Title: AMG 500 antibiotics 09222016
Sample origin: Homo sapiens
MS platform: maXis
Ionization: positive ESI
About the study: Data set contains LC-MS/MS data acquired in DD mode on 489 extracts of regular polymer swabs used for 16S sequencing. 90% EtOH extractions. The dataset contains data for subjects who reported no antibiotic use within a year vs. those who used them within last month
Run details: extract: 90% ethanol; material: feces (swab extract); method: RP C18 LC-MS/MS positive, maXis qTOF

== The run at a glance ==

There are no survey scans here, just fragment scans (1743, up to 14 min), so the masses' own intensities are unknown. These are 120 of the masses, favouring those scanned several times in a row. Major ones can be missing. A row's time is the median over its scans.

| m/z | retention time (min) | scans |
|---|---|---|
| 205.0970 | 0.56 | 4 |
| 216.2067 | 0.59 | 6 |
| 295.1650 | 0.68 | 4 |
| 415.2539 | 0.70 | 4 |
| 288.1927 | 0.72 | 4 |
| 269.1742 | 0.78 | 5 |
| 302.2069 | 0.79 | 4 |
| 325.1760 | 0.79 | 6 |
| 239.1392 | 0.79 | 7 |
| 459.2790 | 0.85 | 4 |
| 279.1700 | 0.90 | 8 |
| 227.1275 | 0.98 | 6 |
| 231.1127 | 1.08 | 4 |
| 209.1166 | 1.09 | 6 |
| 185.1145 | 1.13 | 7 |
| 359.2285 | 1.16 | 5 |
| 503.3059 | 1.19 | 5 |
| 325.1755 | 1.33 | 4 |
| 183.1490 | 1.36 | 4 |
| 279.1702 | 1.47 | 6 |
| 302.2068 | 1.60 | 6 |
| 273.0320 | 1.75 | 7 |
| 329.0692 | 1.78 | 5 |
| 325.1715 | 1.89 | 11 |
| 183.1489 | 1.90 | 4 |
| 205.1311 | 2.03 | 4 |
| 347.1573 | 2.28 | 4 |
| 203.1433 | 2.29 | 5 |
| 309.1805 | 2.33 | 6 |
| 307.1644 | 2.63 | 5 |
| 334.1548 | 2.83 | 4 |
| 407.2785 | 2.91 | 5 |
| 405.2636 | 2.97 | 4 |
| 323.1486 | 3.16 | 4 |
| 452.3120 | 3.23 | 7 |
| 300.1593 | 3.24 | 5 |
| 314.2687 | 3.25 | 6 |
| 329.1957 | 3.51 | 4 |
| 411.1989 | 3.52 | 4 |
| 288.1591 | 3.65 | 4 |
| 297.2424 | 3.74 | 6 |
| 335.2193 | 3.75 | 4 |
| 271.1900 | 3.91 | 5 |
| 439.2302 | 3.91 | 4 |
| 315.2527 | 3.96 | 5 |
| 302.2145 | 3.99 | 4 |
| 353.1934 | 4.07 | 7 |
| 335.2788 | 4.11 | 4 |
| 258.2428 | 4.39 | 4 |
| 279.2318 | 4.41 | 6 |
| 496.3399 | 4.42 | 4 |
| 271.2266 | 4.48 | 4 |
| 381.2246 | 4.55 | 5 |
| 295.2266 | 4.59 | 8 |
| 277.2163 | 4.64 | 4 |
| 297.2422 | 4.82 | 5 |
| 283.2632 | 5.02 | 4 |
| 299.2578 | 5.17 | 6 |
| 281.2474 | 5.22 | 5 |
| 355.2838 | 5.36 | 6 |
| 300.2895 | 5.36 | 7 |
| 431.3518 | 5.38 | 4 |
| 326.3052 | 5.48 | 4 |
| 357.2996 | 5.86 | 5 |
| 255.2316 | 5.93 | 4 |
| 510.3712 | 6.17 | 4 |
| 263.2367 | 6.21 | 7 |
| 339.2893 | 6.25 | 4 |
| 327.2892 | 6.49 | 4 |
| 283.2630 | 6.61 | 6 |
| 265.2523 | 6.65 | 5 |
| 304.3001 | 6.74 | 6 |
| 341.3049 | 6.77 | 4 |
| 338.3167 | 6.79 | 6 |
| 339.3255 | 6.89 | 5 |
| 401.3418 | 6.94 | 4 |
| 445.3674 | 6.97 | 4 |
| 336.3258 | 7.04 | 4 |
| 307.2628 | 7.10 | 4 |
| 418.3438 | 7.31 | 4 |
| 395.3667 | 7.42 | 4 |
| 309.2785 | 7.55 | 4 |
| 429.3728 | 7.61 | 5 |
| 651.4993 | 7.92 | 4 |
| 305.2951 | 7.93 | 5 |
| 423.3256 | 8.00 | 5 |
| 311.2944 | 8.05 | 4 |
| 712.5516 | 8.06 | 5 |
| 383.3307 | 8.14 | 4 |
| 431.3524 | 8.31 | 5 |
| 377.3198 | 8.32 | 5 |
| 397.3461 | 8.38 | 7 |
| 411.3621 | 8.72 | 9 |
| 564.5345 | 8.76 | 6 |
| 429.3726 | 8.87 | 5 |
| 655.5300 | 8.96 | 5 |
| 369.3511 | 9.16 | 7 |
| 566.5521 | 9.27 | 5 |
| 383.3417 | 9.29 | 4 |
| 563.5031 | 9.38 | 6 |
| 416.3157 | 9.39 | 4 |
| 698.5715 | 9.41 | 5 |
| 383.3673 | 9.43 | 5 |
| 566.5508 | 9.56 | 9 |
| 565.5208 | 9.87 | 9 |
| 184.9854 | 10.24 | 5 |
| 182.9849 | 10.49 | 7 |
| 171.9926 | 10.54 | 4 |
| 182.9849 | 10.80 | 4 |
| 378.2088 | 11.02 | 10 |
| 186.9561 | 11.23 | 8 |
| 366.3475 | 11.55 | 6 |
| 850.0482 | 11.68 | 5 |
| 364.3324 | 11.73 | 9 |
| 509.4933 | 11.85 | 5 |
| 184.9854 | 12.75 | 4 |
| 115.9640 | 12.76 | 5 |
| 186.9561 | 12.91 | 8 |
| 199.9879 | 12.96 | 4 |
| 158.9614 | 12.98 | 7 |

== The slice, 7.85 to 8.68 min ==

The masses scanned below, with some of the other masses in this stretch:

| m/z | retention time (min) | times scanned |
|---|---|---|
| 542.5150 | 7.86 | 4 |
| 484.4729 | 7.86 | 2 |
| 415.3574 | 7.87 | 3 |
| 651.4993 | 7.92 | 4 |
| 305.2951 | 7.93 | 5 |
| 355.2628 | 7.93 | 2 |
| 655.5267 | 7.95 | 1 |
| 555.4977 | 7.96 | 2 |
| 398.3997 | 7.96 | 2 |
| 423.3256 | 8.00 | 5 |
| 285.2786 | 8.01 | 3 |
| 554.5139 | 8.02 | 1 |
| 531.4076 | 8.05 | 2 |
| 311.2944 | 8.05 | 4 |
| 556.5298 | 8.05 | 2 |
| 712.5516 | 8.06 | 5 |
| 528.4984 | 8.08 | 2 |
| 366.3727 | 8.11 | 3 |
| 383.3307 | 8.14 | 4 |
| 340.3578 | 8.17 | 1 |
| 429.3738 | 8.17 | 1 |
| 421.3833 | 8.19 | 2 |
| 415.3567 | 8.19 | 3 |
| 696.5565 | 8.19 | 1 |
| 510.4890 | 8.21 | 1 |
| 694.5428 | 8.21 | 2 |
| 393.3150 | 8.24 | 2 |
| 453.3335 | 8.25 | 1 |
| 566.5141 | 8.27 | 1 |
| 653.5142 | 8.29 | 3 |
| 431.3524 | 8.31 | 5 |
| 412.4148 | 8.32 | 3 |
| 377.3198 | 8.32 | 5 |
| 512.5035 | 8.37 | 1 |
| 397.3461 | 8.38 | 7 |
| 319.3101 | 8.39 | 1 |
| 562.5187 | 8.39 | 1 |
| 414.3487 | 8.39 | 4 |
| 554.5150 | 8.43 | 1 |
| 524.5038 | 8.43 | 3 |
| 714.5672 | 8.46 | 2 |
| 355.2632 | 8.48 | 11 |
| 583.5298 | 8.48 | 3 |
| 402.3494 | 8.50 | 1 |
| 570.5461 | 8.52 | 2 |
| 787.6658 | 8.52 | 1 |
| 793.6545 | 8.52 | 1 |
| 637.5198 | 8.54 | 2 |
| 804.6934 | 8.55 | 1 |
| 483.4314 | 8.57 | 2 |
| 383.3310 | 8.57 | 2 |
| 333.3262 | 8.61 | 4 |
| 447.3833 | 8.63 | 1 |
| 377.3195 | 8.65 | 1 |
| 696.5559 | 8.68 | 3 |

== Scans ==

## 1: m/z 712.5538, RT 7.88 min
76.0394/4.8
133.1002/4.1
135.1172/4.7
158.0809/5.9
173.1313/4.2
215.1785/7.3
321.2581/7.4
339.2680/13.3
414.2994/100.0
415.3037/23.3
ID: [M+H]+ of C44H73NO6; a weak lead is CCCCCC=CCC=CCCCCCCCC(=O)OC1CCC2(C)C(CCC3C2CC(O)C2(C)C(C(C)CCC(=O)NCC(=O)O)CCC32)C1 or something close to it. Estimated probability 0.56. Likely class: Steroids and steroid derivatives.
Annotated peaks:
- 76.0394 C2H6NO2+
- 133.1002 C10H13+
- 135.1172 C10H15+
- 158.0809 C7H12NO3+
- 215.1785 C16H23+
- 321.2581 C24H33+
- 339.2680 C24H35O+
- 414.2994 C26H40NO3+

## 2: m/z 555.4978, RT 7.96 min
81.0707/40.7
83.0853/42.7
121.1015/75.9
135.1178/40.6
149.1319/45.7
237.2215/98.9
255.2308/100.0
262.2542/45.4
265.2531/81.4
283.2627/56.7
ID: Ion C34H67O5+, likely [M+H]+ of C34H66O5; structure open. Estimated probability 0.91. Likely class: Fatty Acyls.
Annotated peaks:
- 81.0707 C6H9+
- 83.0853 C6H11+
- 121.1015 C9H13+
- 149.1319 C11H17+
- 237.2215 C16H29O+
- 255.2308 C16H31O2+
- 265.2531 C18H33O+
- 283.2627 C18H35O2+

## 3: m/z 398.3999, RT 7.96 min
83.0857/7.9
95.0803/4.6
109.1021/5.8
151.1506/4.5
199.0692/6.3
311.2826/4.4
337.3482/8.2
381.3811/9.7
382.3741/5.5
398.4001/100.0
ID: Small ions: 83.0857 C6H11+. No confident formula. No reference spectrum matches.

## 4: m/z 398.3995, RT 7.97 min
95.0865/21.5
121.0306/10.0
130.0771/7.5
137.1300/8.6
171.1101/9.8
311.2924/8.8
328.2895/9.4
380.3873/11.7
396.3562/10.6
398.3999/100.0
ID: Best ion formula, uncertain: C25H52NO2+.

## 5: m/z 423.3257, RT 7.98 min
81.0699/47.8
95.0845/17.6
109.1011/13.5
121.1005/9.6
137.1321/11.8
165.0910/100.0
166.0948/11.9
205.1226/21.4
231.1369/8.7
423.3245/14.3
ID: Composition C29H43O2+; not identified further. Estimated probability 1.00. Likely class: Prenol lipids.
Annotated peaks:
- 81.0699 C6H9+
- 95.0845 C7H11+
- 109.1011 C8H13+
- 121.1005 C9H13+
- 137.1321 C10H17+
- 165.0910 C10H13O2+
- 205.1226 C13H17O2+
- 231.1369 C15H19O2+
- 423.3245 C29H43O2+ (precursor)

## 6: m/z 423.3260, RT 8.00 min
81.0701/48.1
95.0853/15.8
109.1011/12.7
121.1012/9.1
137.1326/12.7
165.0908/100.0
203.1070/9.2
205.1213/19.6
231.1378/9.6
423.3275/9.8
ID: Composition C29H43O2+; not identified further. Estimated probability 1.00. Likely class: Prenol lipids.
Annotated peaks:
- 81.0701 C6H9+
- 95.0853 C7H11+
- 109.1011 C8H13+
- 121.1012 C9H13+
- 137.1326 C10H17+
- 165.0908 C10H13O2+
- 203.1070 C13H15O2+
- 205.1213 C13H17O2+
- 231.1378 C15H19O2+
- 423.3275 C29H43O2+ (precursor)

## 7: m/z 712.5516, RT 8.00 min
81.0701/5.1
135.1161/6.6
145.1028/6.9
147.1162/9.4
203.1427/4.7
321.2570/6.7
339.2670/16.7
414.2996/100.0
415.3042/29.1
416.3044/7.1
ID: [M+H]+ of C44H73NO6; a weak lead is CCCCCC=CCC=CCCCCCCCC(=O)OC1CCC2(C)C(CCC3C2CC(O)C2(C)C(C(C)CCC(=O)NCC(=O)O)CCC32)C1 or something close to it. Estimated probability 0.51. Likely class: Steroids and steroid derivatives.
Annotated peaks:
- 81.0701 C6H9+
- 135.1161 C10H15+
- 147.1162 C11H15+
- 203.1427 C14H19O+
- 321.2570 C24H33+
- 339.2670 C24H35O+
- 414.2996 C26H40NO3+
Chance of each structure for C44H73NO6 [M+H]+:
- CCCCCC=CCC=CCCCCCCCC(=O)OC1CCC2(C)C(CCC3C2CC(O)C2(C)C(C(C)CCC(=O)NCC(=O)O)CCC32)C1, p=0.35
- CCCCCC=CCC=CCCCCCCCC(=O)OC1CCC2(C)C(C1)CC(O)C1C2CCC2(C)C(C(C)CCC(=O)NCC(=O)O)CCC12 (in silico), p=0.06
- other, p=0.59

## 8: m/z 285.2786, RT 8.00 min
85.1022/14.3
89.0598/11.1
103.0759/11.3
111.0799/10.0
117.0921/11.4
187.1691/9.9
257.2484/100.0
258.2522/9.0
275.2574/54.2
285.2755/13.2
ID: Composition C18H37O2+; not identified further.

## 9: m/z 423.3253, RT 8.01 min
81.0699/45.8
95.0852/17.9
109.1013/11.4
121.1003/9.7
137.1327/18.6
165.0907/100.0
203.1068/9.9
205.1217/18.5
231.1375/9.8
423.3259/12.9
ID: Composition C29H43O2+; not identified further. Estimated probability 1.00. Likely class: Prenol lipids.
Annotated peaks:
- 81.0699 C6H9+
- 95.0852 C7H11+
- 109.1013 C8H13+
- 121.1003 C9H13+
- 137.1327 C10H17+
- 165.0907 C10H13O2+
- 203.1068 C13H15O2+
- 205.1217 C13H17O2+
- 231.1375 C15H19O2+
- 423.3259 C29H43O2+ (precursor)

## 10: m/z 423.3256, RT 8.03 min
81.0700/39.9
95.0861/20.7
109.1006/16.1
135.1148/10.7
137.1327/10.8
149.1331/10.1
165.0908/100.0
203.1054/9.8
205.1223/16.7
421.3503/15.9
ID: Composition C29H43O2+; not identified further. Estimated probability 1.00. Likely class: Prenol lipids.
Annotated peaks:
- 81.0700 C6H9+
- 95.0861 C7H11+
- 109.1006 C8H13+
- 137.1327 C10H17+
- 149.1331 C11H17+
- 165.0908 C10H13O2+
- 205.1223 C13H17O2+

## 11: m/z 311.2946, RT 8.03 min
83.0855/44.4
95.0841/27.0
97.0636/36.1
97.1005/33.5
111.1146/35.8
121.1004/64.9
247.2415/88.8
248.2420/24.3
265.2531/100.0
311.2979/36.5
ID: Ion C20H39O2+, likely [M+H]+ of C20H38O2; structure open. Estimated probability 0.94. Likely class: Fatty Acyls.
Annotated peaks:
- 83.0855 C6H11+
- 97.1005 C7H13+
- 121.1004 C9H13+
- 247.2415 C18H31+
- 265.2531 C18H33O+ (C2H6O lost)
- 311.2979 C20H39O2+ (precursor)

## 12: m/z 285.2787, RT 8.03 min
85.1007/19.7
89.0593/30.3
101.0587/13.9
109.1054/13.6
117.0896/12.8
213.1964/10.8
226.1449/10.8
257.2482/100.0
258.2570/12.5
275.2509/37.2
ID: [M+H]+ of C18H36O2; probably ethyl hexadecanoate, CCCCCCCCCCCCCCCC(=O)OCC or a near isomer. Estimated probability 0.88. Likely class: Fatty Acyls.
Annotated peaks:
- 85.1007 C6H13+
- 101.0587 C5H9O2+
- 257.2482 C16H33O2+ (C2H4 lost)
Chance of each structure for C18H36O2 [M+H]+:
- ethyl hexadecanoate, CCCCCCCCCCCCCCCC(=O)OCC, p=0.36
- stearic acid, CCCCCCCCCCCCCCCCCC(=O)O, p=0.08
- other, p=0.56

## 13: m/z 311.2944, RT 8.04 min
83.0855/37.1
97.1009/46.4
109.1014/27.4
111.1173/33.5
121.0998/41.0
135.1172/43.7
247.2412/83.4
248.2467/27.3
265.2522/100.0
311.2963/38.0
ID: Ion C20H39O2+, likely [M+H]+ of C20H38O2; structure open. Estimated probability 0.95. Likely class: Fatty Acyls.
Annotated peaks:
- 83.0855 C6H11+
- 97.1009 C7H13+
- 109.1014 C8H13+
- 111.1173 C8H15+
- 135.1172 C10H15+
- 247.2412 C18H31+
- 265.2522 C18H33O+ (C2H6O lost)
- 311.2963 C20H39O2+ (precursor)

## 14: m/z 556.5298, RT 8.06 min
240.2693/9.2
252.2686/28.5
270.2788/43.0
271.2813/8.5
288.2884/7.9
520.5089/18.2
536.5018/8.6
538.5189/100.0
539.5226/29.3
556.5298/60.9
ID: Ion C34H70NO4+, likely [M+H]+ of C34H69NO4; structure open. Estimated probability 0.98. Likely class: Sphingolipids.
Annotated peaks:
- 240.2693 C16H34N+
- 252.2686 C17H34N+
- 270.2788 C17H36NO+
- 520.5089 C34H66NO2+ (2 H2O lost)
- 538.5189 C34H68NO3+ (H2O lost)
- 556.5298 C34H70NO4+ (precursor)

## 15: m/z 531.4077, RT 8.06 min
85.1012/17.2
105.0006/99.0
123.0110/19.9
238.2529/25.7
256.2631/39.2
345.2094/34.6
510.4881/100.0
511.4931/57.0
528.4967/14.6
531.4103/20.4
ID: Composition C30H59O5S+; not identified further. This scan alone may not settle the call. Some main peaks are unassigned, so the spectrum may be mixed.

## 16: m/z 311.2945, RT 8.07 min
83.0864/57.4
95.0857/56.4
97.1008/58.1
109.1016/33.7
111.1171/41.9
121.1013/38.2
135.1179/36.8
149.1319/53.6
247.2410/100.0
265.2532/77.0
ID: Ion C20H39O2+, likely [M+H]+ of C20H38O2; structure open. Estimated probability 0.95. Likely class: Fatty Acyls.
Annotated peaks:
- 83.0864 C6H11+
- 95.0857 C7H11+
- 97.1008 C7H13+
- 109.1016 C8H13+
- 111.1171 C8H15+
- 121.1013 C9H13+
- 149.1319 C11H17+
- 247.2410 C18H31+
- 265.2532 C18H33O+ (C2H6O lost)

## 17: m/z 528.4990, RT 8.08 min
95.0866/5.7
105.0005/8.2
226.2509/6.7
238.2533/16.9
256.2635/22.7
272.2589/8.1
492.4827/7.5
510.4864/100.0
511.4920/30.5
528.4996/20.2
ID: A weak lead: Cer 32:0;O3, C32H65NO4, [M+H]+. This scan alone may not settle the call. Estimated probability 0.54.
Annotated peaks:
- 238.2533 C16H32N+
- 256.2635 C16H34NO+
- 272.2589 C16H34NO2+
- 510.4864 C32H64NO3+ (H2O lost)
- 528.4996 C32H66NO4+ (precursor)

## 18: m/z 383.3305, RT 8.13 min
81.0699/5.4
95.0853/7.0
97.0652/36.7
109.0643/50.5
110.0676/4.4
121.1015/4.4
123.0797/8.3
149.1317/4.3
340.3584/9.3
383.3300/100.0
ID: Composition C27H43O+; not identified further. Estimated probability 1.00. Likely class: Steroids and steroid derivatives.
Annotated peaks:
- 81.0699 C6H9+
- 95.0853 C7H11+
- 97.0652 C6H9O+
- 109.0643 C7H9O+
- 121.1015 C9H13+
- 123.0797 C8H11O+
- 149.1317 C11H17+
- 383.3300 C27H43O+ (precursor)

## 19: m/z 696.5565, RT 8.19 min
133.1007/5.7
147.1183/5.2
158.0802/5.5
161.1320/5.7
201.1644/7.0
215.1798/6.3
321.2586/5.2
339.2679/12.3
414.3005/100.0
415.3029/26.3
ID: Best ion formula, uncertain: C44H74NO5+. Estimated probability 0.81.
Annotated peaks:
- 133.1007 C10H13+
- 158.0802 C7H12NO3+
- 161.1320 C12H17+
- 201.1644 C15H21+
- 215.1798 C16H23+
- 321.2586 C24H33+
- 339.2679 C24H35O+
- 414.3005 C26H40NO3+

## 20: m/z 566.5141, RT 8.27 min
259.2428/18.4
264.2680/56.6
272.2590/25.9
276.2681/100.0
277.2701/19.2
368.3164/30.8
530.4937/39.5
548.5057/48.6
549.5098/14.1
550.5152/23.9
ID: Ion C35H68NO4+, likely [M+H]+ of C35H67NO4; structure open. Estimated probability 0.95. Likely class: Sphingolipids.
Annotated peaks:
- 259.2428 C19H31+
- 264.2680 C18H34N+
- 272.2590 C16H34NO2+
- 276.2681 C19H34N+
- 368.3164 C22H42NO3+
- 530.4937 C35H64NO2+ (2 H2O lost)

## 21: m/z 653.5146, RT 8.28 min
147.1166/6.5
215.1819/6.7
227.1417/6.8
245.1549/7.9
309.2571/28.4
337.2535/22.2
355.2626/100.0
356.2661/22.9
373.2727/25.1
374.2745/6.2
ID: Ion C42H69O5+, likely [M+H]+ of C42H68O5; structure open. Estimated probability 0.90. Likely class: Steroids and steroid derivatives.
Annotated peaks:
- 147.1166 C11H15+
- 309.2571 C23H33+
- 337.2535 C24H33O+
- 355.2626 C24H35O2+
- 373.2727 C24H37O3+
Chance of each structure for C42H68O5 [M+H]+:
- CCCCCC=CCC=CCCCCCCCC(=O)OC1CCC2(C)C(CCC3C2CC(=O)C2(C)C(C(C)CCC(=O)O)CCC32)C1 (in silico), p=0.21
- other, p=0.79

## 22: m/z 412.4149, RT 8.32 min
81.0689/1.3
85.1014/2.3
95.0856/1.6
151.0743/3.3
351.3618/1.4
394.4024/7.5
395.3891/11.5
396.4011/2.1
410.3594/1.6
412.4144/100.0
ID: Composition C26H54NO2+; not identified further. Estimated probability 0.98.
Annotated peaks:
- 81.0689 C6H9+
- 85.1014 C6H13+
- 95.0856 C7H11+
- 351.3618 C24H47O+ (C2H7NO lost)
- 395.3891 C26H51O2+ (NH3 lost)
- 412.4144 C26H54NO2+ (precursor)

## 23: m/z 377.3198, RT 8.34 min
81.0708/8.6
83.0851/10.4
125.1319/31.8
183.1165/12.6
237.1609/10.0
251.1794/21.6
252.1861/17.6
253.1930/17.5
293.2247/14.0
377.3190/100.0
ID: Composition C28H41+; not identified further. Estimated probability 0.94. Likely class: Steroids and steroid derivatives.
Annotated peaks:
- 81.0708 C6H9+
- 83.0851 C6H11+
- 125.1319 C9H17+
- 183.1165 C14H15+
- 251.1794 C19H23+
- 377.3190 C28H41+ (precursor)
Chance of each structure:
- CC(C)C(C)C=CC(C)C1CCC2C3=CC=C4C=CCCC4(C)C3=CCC21C as [M+H]+, p=0.10
- 1alpha-hydroxyvitamin D2, C=C1C(=CC=C2CCCC3(C)C2CCC3C(C)C=CC(C)C(C)C)CC(O)CC1O as [M+H-2H2O]+, p=0.03
- other, p=0.87

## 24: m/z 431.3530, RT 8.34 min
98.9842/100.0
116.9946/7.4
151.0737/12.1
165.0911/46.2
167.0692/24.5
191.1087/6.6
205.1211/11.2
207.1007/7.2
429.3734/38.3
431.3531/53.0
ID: Best ion formula, uncertain: C28H47O3+. This scan alone may not settle the call. Some main peaks are unassigned, so the spectrum may be mixed.

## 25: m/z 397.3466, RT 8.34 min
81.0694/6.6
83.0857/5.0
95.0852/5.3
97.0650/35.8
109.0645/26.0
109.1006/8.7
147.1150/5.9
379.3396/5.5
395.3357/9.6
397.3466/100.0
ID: Ion C28H45O+, likely [M+H]+ of C28H44O; structure open. Estimated probability 0.91. Likely class: Steroids and steroid derivatives.
Annotated peaks:
- 81.0694 C6H9+
- 83.0857 C6H11+
- 95.0852 C7H11+
- 97.0650 C6H9O+
- 109.0645 C7H9O+
- 109.1006 C8H13+
- 397.3466 C28H45O+ (precursor)

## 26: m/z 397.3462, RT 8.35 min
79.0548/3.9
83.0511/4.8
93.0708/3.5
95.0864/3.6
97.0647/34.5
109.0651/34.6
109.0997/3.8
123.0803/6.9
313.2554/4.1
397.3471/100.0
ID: Ion C28H45O+, likely [M+H]+ of C28H44O; structure open. Estimated probability 0.94. Likely class: Steroids and steroid derivatives.
Annotated peaks:
- 79.0548 C6H7+
- 93.0708 C7H9+
- 95.0864 C7H11+
- 97.0647 C6H9O+
- 109.0651 C7H9O+
- 123.0803 C8H11O+
- 397.3471 C28H45O+ (precursor)

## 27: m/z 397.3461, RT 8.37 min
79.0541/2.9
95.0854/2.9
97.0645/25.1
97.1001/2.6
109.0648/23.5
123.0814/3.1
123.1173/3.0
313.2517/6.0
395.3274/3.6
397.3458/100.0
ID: Ion C28H45O+, likely [M+H]+ of C28H44O; structure open. Estimated probability 0.93. Likely class: Steroids and steroid derivatives.
Annotated peaks:
- 79.0541 C6H7+
- 95.0854 C7H11+
- 97.0645 C6H9O+
- 109.0648 C7H9O+
- 123.0814 C8H11O+
- 123.1173 C9H15+
- 313.2517 C22H33O+ (C6H12 lost)
- 397.3458 C28H45O+ (precursor)

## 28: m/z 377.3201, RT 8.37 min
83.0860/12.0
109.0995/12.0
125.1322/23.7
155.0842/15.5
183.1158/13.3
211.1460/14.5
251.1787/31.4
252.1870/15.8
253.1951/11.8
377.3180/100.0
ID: Composition C28H41+; not identified further.

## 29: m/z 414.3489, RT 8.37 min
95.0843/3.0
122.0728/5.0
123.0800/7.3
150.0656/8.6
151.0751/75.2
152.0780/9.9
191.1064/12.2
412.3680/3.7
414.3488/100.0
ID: Small ions: 150.0656 C7H8N3O+, 123.0800 C8H11O+. Candidate ion formulas, none certain: C24H49NO2P+, score 0.21. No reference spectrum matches.

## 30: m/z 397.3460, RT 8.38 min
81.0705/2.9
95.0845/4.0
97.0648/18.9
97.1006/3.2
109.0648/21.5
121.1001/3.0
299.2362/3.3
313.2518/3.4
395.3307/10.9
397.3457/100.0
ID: Ion C28H45O+, likely [M+H]+ of C28H44O; structure open. Estimated probability 0.92. Likely class: Steroids and steroid derivatives.
Annotated peaks:
- 81.0705 C6H9+
- 95.0845 C7H11+
- 97.0648 C6H9O+
- 97.1006 C7H13+
- 109.0648 C7H9O+
- 299.2362 C21H31O+ (C7H14 lost)
- 313.2518 C22H33O+ (C6H12 lost)
- 397.3457 C28H45O+ (precursor)

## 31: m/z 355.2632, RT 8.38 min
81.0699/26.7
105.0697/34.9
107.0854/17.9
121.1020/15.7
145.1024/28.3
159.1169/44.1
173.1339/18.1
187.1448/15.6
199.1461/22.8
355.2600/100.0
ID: Small ions: 159.1169 C12H15+, 107.0854 C8H11+, 105.0697 C8H9+, 81.0699 C6H9+. No confident formula. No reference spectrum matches.

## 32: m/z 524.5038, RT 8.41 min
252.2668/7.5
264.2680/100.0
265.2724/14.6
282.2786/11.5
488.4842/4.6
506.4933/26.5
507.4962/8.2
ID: ceramide; Cer 18:1;O2/15:0; C33H65NO3; [M+H]+. Double-bond positions are not determined.
Annotated peaks:
- 264.2680 C18H34N+
- 282.2786 C18H36NO+
- 506.4933 C33H64NO2+ (H2O lost)

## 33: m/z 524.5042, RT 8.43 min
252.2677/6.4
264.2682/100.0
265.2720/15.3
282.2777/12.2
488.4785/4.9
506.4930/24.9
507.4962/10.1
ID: [M+H]+ of Cer 18:1;O2/15:0, C33H65NO3 (rule-based lipid annotation). Double-bond positions are not determined.
Annotated peaks:
- 252.2677 C17H34N+
- 264.2682 C18H34N+
- 506.4930 C33H64NO2+ (H2O lost)

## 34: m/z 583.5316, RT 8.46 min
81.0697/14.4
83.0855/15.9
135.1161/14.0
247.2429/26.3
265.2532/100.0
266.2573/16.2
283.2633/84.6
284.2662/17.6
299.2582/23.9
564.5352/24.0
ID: Best ion formula, uncertain: C36H71O5+. This scan alone may not settle the call. Estimated probability 0.83.
Annotated peaks:
- 81.0697 C6H9+
- 83.0855 C6H11+
- 135.1161 C10H15+
- 247.2429 C18H31+
- 265.2532 C18H33O+
- 283.2633 C18H35O2+
- 299.2582 C18H35O3+

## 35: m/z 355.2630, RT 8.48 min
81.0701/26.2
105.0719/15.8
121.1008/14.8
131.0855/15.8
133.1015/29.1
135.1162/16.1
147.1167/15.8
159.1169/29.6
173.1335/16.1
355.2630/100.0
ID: Composition C24H35O2+; not identified further. Estimated probability 0.91.
Annotated peaks:
- 81.0701 C6H9+
- 121.1008 C9H13+
- 131.0855 C10H11+
- 133.1015 C10H13+
- 135.1162 C10H15+
- 147.1167 C11H15+
- 159.1169 C12H15+
- 355.2630 C24H35O2+ (precursor)

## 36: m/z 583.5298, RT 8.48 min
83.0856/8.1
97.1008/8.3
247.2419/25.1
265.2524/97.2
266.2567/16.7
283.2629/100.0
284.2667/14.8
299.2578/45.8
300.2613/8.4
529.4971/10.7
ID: Ion C36H71O5+, likely [M+H]+ of C36H70O5; structure open. Estimated probability 0.97. Likely class: Fatty Acyls.
Annotated peaks:
- 83.0856 C6H11+
- 97.1008 C7H13+
- 247.2419 C18H31+
- 265.2524 C18H33O+
- 283.2629 C18H35O2+
- 299.2578 C18H35O3+
- 529.4971 C36H65O2+ (3 H2O lost)
Chance of each structure for C36H70O5 [M+H]+:
- 12-(12-hydroxyoctadecanoyloxy)octadecanoic acid, CCCCCCC(O)CCCCCCCCCCC(=O)OC(CCCCCC)CCCCCCCCCCC(=O)O, p=0.13
- 12-(7-hydroxyoctadecanoyloxy)octadecanoic acid, CCCCCCCCCCCC(O)CCCCCC(=O)OC(CCCCCC)CCCCCCCCCCC(=O)O, p=0.06
- other, p=0.81

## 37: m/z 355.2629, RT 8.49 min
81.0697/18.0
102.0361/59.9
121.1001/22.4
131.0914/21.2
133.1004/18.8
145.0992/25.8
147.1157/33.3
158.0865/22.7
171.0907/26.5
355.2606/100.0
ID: Small ions: 81.0697 C6H9+. No confident formula. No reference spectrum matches.

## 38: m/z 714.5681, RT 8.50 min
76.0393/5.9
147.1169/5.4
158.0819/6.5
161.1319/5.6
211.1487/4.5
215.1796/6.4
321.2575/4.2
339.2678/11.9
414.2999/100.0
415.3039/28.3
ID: Ion C44H76NO6+, likely [M+H]+ of C44H75NO6; structure open. Estimated probability 0.95. Likely class: Steroids and steroid derivatives.
Annotated peaks:
- 76.0393 C2H6NO2+
- 147.1169 C11H15+
- 158.0819 C7H12NO3+
- 161.1319 C12H17+
- 211.1487 C16H19+
- 215.1796 C16H23+
- 321.2575 C24H33+
- 339.2678 C24H35O+
- 414.2999 C26H40NO3+
Chance of each structure for C44H75NO6 [M+H]+:
- CCCCCCCCC=CCCCCCCCC(=O)OC1CCC2(C)C(CCC3C2CC(O)C2(C)C(C(C)CCC(=O)NCC(=O)O)CCC32)C1 (in silico), p=0.10
- CCCCCCCCC=CCCCCCCCC(=O)OC1CC2C(CCC3CC(O)CCC32C)C2CCC(C(C)CCC(=O)NCC(=O)O)C12C (in silico), p=0.03
- other, p=0.87

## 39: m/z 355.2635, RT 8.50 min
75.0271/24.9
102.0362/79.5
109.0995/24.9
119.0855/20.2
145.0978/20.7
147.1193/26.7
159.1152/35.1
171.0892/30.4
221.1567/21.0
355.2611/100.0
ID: Best ion formula, uncertain: C24H35O2+. This scan alone may not settle the call.

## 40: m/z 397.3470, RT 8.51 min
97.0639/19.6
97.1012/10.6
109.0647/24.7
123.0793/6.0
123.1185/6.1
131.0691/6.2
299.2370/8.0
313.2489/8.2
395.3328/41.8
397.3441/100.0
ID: Composition C28H45O+; not identified further. This scan alone may not settle the call.

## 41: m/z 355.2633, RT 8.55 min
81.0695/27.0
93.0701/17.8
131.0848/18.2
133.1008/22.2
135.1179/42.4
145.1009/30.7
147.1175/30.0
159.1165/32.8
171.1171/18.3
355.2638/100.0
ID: Best ion formula, uncertain: C24H35O2+.

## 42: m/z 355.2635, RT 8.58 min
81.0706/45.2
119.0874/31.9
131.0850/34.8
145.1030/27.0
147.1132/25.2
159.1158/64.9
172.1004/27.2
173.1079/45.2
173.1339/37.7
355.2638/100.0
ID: Best ion formula, uncertain: C24H35O2+.

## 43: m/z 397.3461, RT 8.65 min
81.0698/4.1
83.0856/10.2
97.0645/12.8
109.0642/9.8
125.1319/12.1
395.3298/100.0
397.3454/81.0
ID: Composition C28H45O+; not identified further.

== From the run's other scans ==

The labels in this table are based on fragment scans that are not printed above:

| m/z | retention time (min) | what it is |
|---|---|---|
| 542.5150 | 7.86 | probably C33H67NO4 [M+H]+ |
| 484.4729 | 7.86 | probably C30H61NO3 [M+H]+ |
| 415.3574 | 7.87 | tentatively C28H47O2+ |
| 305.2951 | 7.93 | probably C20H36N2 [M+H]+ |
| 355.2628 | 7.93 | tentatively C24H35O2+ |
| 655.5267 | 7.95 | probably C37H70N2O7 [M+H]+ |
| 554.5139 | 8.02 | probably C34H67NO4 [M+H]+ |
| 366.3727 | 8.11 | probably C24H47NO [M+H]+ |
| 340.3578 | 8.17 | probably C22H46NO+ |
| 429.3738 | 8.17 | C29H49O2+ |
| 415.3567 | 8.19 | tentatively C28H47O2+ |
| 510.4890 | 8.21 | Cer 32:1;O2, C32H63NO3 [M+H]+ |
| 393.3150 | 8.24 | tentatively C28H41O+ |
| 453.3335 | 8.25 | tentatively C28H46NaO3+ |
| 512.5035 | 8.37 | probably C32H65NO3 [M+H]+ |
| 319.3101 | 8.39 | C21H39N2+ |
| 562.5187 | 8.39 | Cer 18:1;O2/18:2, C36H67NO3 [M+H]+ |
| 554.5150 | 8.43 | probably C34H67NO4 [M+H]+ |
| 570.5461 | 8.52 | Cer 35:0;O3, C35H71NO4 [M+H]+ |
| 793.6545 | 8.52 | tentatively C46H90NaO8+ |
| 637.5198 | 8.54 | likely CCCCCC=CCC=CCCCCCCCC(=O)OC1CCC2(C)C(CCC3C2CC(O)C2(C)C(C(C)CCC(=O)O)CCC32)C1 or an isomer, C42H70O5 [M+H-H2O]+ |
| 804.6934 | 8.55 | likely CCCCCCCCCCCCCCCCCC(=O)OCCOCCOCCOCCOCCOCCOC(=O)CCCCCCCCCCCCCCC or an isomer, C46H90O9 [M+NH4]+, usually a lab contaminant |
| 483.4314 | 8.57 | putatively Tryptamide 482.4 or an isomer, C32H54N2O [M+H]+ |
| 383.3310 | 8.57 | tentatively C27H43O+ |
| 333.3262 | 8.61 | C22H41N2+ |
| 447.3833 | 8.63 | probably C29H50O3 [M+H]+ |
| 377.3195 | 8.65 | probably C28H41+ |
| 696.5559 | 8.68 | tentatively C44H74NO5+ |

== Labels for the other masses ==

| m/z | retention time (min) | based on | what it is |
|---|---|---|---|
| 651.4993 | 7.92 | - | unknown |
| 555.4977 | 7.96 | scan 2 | probably C34H66O5 [M+H]+ |
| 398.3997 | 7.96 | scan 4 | tentatively C25H52NO2+ |
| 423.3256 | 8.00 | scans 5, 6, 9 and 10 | C29H43O2+ |
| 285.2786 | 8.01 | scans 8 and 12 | likely ethyl hexadecanoate or an isomer, C18H36O2 [M+H]+ |
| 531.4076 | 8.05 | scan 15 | probably C30H59O5S+ (the spectrum may be mixed) |
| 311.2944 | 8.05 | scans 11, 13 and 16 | probably C20H38O2 [M+H]+ |
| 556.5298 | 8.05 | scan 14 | probably C34H69NO4 [M+H]+ |
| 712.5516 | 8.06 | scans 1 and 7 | tentatively CCCCCC=CCC=CCCCCCCCC(=O)OC1CCC2(C)C(CCC3C2CC(O)C2(C)C(C(C)CCC(=O)NCC(=O)O)CCC32)C1 or an isomer, C44H73NO6 [M+H]+ |
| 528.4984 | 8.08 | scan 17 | tentatively Cer 32:0;O3, C32H65NO4 [M+H]+ |
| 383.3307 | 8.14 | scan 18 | C27H43O+ |
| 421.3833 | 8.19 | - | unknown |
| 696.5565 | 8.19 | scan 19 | tentatively C44H74NO5+ |
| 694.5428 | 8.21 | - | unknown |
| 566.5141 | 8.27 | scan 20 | probably C35H67NO4 [M+H]+ |
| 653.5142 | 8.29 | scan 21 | probably C42H68O5 [M+H]+ |
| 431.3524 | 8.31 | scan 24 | tentatively C28H47O3+ (the spectrum may be mixed) |
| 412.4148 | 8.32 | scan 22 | C26H54NO2+ |
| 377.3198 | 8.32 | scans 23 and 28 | C28H41+ |
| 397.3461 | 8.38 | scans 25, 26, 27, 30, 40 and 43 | probably C28H44O [M+H]+ |
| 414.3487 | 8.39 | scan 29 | unknown |
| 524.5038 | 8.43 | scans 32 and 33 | Cer 18:1;O2/15:0, C33H65NO3 [M+H]+ |
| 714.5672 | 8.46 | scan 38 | probably C44H75NO6 [M+H]+ |
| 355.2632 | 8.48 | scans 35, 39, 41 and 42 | C24H35O2+ |
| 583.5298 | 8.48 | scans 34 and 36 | probably C36H70O5 [M+H]+ |
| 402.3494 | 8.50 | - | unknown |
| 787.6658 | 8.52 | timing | probably [M+H]+ of the molecule that gives 804.6934 (C46H90O9), usually a lab contaminant |

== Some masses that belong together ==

- At 8.55 min, 2 masses probably come from one molecule, likely CCCCCCCCCCCCCCCCCC(=O)OCCOCCOCCOCCOCCOCCOC(=O)CCCCCCCCCCCCCCC or an isomer (C46H90O9), usually a lab contaminant: 804.6934 [M+NH4]+ and 787.6658 [M+H]+.